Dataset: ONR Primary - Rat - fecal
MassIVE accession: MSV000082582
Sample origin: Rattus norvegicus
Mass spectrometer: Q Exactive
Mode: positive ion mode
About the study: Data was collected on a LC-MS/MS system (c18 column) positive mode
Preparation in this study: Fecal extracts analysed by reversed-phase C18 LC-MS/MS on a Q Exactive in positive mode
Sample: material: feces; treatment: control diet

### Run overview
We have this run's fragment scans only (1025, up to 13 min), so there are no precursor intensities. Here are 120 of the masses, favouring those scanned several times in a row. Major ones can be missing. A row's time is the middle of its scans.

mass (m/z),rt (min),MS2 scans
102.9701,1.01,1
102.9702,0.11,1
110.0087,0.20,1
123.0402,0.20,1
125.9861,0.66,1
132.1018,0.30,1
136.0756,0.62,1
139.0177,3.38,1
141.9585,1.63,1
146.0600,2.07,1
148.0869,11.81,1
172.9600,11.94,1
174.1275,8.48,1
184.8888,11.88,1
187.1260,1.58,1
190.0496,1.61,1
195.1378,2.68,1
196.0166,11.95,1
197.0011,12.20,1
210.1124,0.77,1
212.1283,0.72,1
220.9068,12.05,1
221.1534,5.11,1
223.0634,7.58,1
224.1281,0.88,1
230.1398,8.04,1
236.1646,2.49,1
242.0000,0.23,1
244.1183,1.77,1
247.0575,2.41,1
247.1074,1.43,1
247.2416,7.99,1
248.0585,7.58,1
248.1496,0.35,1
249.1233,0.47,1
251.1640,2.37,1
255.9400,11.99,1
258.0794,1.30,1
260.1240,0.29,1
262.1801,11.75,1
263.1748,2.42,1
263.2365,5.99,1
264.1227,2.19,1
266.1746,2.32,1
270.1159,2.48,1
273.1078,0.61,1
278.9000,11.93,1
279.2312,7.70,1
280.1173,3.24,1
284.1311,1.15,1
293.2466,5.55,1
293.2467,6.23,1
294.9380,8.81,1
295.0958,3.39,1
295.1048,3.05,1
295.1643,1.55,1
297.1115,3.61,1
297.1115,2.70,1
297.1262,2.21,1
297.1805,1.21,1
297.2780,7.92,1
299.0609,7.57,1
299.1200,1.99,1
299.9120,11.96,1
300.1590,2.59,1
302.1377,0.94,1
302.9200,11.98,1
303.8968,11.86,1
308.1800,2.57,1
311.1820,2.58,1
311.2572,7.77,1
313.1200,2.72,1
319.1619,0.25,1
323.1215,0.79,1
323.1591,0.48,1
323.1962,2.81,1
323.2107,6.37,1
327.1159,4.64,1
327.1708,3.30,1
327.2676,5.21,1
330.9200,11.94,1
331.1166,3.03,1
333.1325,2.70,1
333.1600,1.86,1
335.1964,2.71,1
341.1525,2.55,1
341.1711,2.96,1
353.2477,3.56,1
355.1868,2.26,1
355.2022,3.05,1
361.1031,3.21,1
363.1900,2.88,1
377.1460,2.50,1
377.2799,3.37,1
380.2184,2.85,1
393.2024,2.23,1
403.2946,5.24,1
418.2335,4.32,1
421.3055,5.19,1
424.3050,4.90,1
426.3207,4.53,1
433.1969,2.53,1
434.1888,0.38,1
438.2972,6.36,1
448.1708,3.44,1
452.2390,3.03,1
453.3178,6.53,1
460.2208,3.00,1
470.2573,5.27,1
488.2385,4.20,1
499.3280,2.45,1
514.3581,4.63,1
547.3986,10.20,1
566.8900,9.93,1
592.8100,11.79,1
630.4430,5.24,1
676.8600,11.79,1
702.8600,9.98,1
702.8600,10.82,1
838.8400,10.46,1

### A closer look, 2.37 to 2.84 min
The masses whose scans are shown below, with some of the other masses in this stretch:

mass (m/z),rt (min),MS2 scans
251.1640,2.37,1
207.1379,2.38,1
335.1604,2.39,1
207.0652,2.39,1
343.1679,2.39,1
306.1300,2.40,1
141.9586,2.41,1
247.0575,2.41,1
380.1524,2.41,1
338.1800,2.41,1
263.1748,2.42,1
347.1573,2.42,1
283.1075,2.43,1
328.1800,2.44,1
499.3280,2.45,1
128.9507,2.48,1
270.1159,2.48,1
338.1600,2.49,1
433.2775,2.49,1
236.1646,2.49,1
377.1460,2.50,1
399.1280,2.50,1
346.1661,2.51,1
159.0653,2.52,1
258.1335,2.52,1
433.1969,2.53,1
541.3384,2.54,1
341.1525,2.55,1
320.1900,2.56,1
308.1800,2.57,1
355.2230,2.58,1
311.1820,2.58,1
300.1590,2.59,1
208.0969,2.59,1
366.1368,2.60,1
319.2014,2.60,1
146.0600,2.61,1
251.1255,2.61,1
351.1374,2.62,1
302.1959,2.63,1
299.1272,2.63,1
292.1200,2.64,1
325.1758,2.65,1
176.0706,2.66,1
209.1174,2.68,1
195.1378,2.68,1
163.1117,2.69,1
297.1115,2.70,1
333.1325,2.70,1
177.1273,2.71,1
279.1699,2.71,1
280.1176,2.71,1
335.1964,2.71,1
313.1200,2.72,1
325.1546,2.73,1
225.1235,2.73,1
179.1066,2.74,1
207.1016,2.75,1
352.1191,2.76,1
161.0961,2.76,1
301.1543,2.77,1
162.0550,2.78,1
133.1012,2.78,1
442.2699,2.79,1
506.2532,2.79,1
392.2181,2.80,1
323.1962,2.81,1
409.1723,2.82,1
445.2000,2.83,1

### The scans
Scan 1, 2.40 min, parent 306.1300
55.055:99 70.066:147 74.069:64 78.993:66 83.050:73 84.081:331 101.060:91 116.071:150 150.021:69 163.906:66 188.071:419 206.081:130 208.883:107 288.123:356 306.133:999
Low-mass fragments fit 116.071 C5H10NO2+, 101.060 C5H9O2+, 84.081 C5H10N+, 70.066 C4H8N+, 55.055 C4H7+.

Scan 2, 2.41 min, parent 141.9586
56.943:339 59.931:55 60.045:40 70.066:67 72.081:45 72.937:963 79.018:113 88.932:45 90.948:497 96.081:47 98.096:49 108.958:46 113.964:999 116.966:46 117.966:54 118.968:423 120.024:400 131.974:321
Reads as inorganic or metal-containing ion. (p = 0.80)

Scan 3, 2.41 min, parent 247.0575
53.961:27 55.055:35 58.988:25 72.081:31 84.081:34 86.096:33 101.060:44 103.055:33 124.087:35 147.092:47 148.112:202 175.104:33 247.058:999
Low-mass fragments fit 124.087 C6H10N3+, 86.096 C5H12N+, 72.081 C4H10N+, 55.055 C4H7+.

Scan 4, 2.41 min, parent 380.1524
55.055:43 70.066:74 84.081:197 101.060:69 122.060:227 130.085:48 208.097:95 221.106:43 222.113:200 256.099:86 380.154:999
Best ion formula, uncertain: C15H26NO10+. A better scan would help confirm this. (p = 0.54)

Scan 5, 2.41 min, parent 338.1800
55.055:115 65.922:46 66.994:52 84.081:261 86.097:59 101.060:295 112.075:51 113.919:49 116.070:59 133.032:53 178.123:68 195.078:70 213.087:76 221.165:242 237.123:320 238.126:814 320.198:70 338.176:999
Low-mass fragments fit 116.070 C5H10NO2+, 101.060 C5H9O2+, 86.097 C5H12N+, 84.081 C5H10N+, 55.055 C4H7+.

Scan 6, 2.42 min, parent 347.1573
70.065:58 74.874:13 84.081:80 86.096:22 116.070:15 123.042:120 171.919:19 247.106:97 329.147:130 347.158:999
Best ion formula, uncertain: C16H24N2NaO5+. Another ion of the same compound would help confirm this. (p = 0.87)

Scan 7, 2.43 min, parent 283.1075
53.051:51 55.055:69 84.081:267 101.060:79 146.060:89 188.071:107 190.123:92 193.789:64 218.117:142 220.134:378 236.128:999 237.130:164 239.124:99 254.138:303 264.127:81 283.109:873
Composition C16H15N2O3+; not identified further. A better scan would help confirm this.

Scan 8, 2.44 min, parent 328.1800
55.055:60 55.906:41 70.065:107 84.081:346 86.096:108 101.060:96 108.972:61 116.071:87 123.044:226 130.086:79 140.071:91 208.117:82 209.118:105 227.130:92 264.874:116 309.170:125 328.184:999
Low-mass fragments fit 140.071 C7H10NO2+, 116.071 C5H10NO2+, 86.096 C5H12N+, 84.081 C5H10N+, 70.065 C4H8N+.

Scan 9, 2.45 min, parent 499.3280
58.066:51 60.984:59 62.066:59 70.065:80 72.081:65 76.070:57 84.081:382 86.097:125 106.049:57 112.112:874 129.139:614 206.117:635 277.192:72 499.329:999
Tentatively O=C(CCc1ccccc1O)NCCCNCCCCNCCCNC(=O)CCc1ccccc1O or a related isomer (C28H42N4O4, [M+H]+). (p = 0.51). Class: Phenols.
Structure candidates for C28H42N4O4 [M+H]+, most likely first:
O=C(CCc1ccccc1O)NCCCNCCCCNCCCNC(=O)CCc1ccccc1O 0.17
NCCCNCCCCN(CCCNC(=O)CCc1ccc(O)cc1)C(=O)CCc1ccc(O)cc1 (in silico) 0.07
O=C(CCc1ccc(O)cc1)NCCCNCCCCNCCCNC(=O)CCc1ccc(O)cc1 0.04
other 0.72

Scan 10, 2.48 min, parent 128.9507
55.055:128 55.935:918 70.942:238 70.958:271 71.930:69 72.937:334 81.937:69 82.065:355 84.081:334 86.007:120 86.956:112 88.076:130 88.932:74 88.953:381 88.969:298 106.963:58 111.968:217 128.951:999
Reads as inorganic or metal-containing ion. (p = 0.80)

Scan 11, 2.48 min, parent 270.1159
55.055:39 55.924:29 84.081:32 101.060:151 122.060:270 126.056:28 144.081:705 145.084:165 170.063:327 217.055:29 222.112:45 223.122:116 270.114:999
Ranked ion formulas (unconfirmed): C13H20NO3S+, score 0.39. Low-mass fragments fit 122.060 C7H8NO+, 55.055 C4H7+.

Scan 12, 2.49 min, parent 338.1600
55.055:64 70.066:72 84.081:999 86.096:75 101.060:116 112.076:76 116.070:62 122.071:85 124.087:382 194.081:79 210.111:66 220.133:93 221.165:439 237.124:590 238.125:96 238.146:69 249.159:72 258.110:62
Best ion formula, uncertain: C17H24NO6+. This spectrum alone may not be enough to confirm it.

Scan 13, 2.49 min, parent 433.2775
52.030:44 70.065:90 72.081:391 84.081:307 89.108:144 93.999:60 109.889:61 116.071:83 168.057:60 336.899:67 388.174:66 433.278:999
Low-mass fragments fit 116.071 C5H10NO2+, 89.108 C4H13N2+, 84.081 C5H10N+, 72.081 C4H10N+, 70.065 C4H8N+.

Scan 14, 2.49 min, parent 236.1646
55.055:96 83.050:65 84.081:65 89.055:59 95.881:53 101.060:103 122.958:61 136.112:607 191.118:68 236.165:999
Fragments: 136.112 C9H14N+, 101.060 C5H9O2+, 84.081 C5H10N+, 55.055 C4H7+. Composition C14H22NO2+; not identified further. (p = 1.00)

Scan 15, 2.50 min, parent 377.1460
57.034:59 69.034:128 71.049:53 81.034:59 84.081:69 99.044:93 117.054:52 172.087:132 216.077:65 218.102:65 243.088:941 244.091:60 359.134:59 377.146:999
Peaks explained: 216.077 C11H10N3O2+, 172.087 C10H10N3+, 99.044 C5H7O2+, 81.034 C5H5O+, 69.034 C4H5O+, 57.034 C3H5O+. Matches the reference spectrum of Riboflavin. Formula C17H20N4O6, ion [M+H]+, structure Cc1cc2nc3c(O)nc(=O)nc-3n(CC(O)C(O)C(O)CO)c2cc1C.

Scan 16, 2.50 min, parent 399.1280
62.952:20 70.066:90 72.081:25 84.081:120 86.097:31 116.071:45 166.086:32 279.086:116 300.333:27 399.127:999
Appears at about the same time as scan 15, and together they fit one molecule, C17H20N4O6, as [M+H]+ there and [M+Na]+ here. Tentatively Riboflavin, Cc1cc2nc3c(=O)[nH]c(=O)nc-3n(CC(O)C(O)C(O)CO)c2cc1C (C17H20N4O6, [M+Na]+). (p = 0.58). Class: Pteridines and derivatives.
Structure candidates for C17H20N4O6 [M+Na]+, most likely first:
Riboflavin, Cc1cc2nc3c(=O)[nH]c(=O)nc-3n(CC(O)C(O)C(O)CO)c2cc1C 0.58
Cc1cc(CC(O)C(O)C(O)CO)c2nc3[nH]c(=O)[nH]c(=O)c3nc2c1C 0.07
Cc1cc2nc3[nH]c(=O)n(CC(O)C(O)C(O)CO)c(=O)c3nc2cc1C 0.07
Cc1cc2nc(-c3nnco3)c(=O)n(CC(O)C(O)C(O)CO)c2cc1C 0.06
Cc1cc2nc3c(=O)[nH]c(=O)[nH]c3nc2cc1CCC(O)C(O)C(O)CO 0.04
other 0.18

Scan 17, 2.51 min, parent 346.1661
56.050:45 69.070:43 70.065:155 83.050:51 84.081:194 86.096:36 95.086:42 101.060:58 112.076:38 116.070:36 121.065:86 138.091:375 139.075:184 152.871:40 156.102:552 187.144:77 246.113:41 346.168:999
Ranked ion formulas (unconfirmed): C16H28NO5S+, score 0.22; C19H24NO5+, score 0.16. Low-mass fragments fit 138.091 C8H12NO+, 121.065 C8H9O+, 84.081 C5H10N+, 83.050 C5H7O+, 70.065 C4H8N+.

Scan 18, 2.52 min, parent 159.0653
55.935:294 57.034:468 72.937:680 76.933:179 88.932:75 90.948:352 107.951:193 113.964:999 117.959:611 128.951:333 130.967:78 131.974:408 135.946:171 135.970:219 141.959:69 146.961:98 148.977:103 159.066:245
Best ion formula, uncertain: C7H11O4+. A better scan would help confirm this. Much of the strong signal is not assigned to this ion.

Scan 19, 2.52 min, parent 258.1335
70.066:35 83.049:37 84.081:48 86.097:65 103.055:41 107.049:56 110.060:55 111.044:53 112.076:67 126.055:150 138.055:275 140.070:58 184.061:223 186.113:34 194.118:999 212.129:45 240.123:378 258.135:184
Best ion formula, uncertain: C12H20NO5+. Another ion of the same compound would help confirm this. (p = 0.89)

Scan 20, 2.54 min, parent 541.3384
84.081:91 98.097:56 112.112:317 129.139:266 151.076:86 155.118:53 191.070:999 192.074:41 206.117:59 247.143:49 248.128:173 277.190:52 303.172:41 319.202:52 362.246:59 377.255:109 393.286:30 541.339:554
C30H45N4O5+; most likely C30H44N4O5 as [M+H]+. No structure assigned. (p = 0.90)

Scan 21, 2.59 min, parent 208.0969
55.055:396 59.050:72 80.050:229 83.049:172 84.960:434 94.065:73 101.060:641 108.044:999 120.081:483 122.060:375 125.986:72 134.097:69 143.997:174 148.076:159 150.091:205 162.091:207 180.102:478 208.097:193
Composition C11H14NO3+; not identified further. (p = 0.99).
Structure candidates, most likely first:
5-[2-formyl-5-(hydroxymethyl)pyrrol-1-yl]pentanoic acid, O=Cc1ccc(CO)n1CCCCC(=O)O as [M+H-H2O]+ (in silico) 0.06
CC(C)C1C(=O)OCc2ccc(C=O)n21 as [M+H]+ 0.06
CC(CC(=O)O)Cn1c(C=O)ccc1CO as [M+H-H2O]+ (in silico) 0.03
other 0.85

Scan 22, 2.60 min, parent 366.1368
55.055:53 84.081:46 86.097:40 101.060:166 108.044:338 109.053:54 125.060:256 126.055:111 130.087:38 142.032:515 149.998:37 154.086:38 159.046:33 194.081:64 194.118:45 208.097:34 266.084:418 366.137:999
Ranked ion formulas (unconfirmed): C18H24NO5S+, score 0.79. If right, neutral C18H23NO5S, [M+H]+. Low-mass fragments fit 130.087 C6H12NO2+, 126.055 C6H8NO2+, 86.097 C5H12N+, 84.081 C5H10N+, 55.055 C4H7+.

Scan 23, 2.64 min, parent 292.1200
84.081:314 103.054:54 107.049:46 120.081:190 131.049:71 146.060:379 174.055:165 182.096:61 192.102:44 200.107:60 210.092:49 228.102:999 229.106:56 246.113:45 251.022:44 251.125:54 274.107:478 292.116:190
Low-mass fragments fit 120.081 C8H10N+, 103.054 C8H7+, 84.081 C5H10N+.

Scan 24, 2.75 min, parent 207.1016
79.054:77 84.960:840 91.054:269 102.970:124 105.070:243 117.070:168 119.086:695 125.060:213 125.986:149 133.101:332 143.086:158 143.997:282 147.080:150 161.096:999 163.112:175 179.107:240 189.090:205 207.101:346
Composition C12H15O3+; not identified further. (p = 1.00).
Structure candidates for C12H14O3 [M+H]+, most likely first:
4-methyl-2-oxatricyclo[6.3.1.04,12]dodec-7-ene-3,9-dione, CC12CCC=C3C(=O)CCC(OC1=O)C32 0.08
3a,4,5,6,9,10-hexahydro-1H-benzo[d][1]benzofuran-2,8-dione, O=C1C=C2CCCC3OC(=O)CC23CC1 0.08
CC12CCC(=O)C1C1(C=CC(=O)O1)CC2 0.06
other 0.78

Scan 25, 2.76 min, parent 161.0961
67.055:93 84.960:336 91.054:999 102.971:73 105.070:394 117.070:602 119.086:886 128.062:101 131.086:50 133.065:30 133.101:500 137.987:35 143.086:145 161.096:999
Composition C11H13O+; not identified further. (p = 1.00)

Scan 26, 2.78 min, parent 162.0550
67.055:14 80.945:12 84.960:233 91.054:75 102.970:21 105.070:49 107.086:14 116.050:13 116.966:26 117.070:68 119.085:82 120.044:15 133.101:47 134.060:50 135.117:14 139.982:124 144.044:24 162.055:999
Best ion formula, uncertain: C9H8NO2+. A better scan would help confirm this.

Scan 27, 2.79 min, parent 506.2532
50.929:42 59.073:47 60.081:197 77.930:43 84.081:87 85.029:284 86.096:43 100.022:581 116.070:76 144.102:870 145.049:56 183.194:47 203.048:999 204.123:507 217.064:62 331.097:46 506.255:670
Ranked ion formulas (unconfirmed): C22H40N3O8S+, score 0.11. Low-mass fragments fit 144.102 C7H14NO2+, 116.070 C5H10NO2+, 85.029 C4H5O2+, 84.081 C5H10N+, 60.081 C3H10N+.

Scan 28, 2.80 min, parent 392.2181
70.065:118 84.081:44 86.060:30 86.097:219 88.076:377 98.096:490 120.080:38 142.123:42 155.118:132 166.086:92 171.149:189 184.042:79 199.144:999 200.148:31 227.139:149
Assigned ions: 227.139 C11H19N2O3+, 199.144 C10H19N2O2+, 171.149 C9H19N2O+, 98.096 C6H12N+, 88.076 C4H10NO+, 86.097 C5H12N+. Best ion formula, uncertain: C20H30N3O5+. (p = 0.62)

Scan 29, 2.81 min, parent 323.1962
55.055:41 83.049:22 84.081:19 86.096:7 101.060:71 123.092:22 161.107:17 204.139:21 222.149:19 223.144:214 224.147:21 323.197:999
Ranked ion formulas (unconfirmed): C17H27N2O4+, score 0.84. Low-mass fragments fit 161.107 C10H13N2+, 123.092 C7H11N2+, 84.081 C5H10N+, 83.049 C5H7O+, 55.055 C4H7+.

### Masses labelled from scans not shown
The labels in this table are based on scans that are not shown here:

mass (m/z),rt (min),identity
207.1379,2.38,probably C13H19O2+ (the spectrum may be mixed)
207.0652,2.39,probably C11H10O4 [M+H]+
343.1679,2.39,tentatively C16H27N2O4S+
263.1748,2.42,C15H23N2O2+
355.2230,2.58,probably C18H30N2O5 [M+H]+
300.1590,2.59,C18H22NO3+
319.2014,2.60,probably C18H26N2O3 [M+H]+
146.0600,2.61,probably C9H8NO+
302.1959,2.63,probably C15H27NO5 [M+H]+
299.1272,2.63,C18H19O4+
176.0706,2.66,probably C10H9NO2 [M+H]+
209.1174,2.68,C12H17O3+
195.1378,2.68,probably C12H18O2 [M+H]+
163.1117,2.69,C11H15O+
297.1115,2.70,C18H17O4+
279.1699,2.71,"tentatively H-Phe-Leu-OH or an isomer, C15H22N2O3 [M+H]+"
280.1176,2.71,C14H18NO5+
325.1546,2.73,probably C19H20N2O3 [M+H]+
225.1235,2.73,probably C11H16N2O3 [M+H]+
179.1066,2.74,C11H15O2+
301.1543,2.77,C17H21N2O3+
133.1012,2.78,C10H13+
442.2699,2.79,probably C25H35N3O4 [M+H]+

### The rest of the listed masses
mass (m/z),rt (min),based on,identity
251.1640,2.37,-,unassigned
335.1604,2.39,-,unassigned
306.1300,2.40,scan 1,unassigned
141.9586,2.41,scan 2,probably an inorganic or metal-containing ion
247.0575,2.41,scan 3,unassigned
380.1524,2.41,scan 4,tentatively C15H26NO10+
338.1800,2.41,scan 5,unassigned
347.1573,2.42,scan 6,tentatively C16H24N2NaO5+
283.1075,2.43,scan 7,probably C16H15N2O3+
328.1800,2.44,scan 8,unassigned
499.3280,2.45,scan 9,"tentatively O=C(CCc1ccccc1O)NCCCNCCCCNCCCNC(=O)CCc1ccccc1O or an isomer, C28H42N4O4 [M+H]+"
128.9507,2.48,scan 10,probably an inorganic or metal-containing ion
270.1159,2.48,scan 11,unassigned
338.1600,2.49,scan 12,tentatively C17H24NO6+
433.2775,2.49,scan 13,unassigned
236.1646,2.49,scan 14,C14H22NO2+
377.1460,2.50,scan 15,"putatively Riboflavin, C17H20N4O6 [M+H]+"
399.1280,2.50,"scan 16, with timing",probably [M+Na]+ of the molecule that gives 377.1460 (putatively Riboflavin)
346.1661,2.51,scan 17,unassigned
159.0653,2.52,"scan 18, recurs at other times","tentatively C7H11O4+ (the spectrum may be mixed) (perhaps background, or a peak's tail)"
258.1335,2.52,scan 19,tentatively C12H20NO5+
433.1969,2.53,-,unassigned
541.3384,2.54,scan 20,probably C30H44N4O5 [M+H]+
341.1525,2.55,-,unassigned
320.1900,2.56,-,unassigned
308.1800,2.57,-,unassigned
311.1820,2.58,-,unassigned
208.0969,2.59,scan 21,C11H14NO3+
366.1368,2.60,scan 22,unassigned
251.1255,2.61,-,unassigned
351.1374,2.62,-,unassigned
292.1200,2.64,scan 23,unassigned
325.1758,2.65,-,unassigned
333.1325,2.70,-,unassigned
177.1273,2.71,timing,probably [M+H-H2O]+ of the molecule that gives 195.1378 (C12H18O2)
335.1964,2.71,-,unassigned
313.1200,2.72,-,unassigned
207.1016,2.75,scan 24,C12H15O3+
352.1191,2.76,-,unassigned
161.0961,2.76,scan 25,C11H13O+
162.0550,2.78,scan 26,tentatively C9H8NO2+
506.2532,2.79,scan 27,unassigned
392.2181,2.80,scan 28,tentatively C20H30N3O5+
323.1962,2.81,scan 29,unassigned
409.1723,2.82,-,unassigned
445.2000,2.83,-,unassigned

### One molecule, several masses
- At 2.50 min, 2 masses probably come from one molecule, putatively Riboflavin (C17H20N4O6): 377.1460 [M+H]+ and 399.1280 [M+Na]+.
- At 2.68 min, 2 masses probably come from one molecule, C12H18O2: 195.1378 [M+H]+ and 177.1273 [M+H-H2O]+.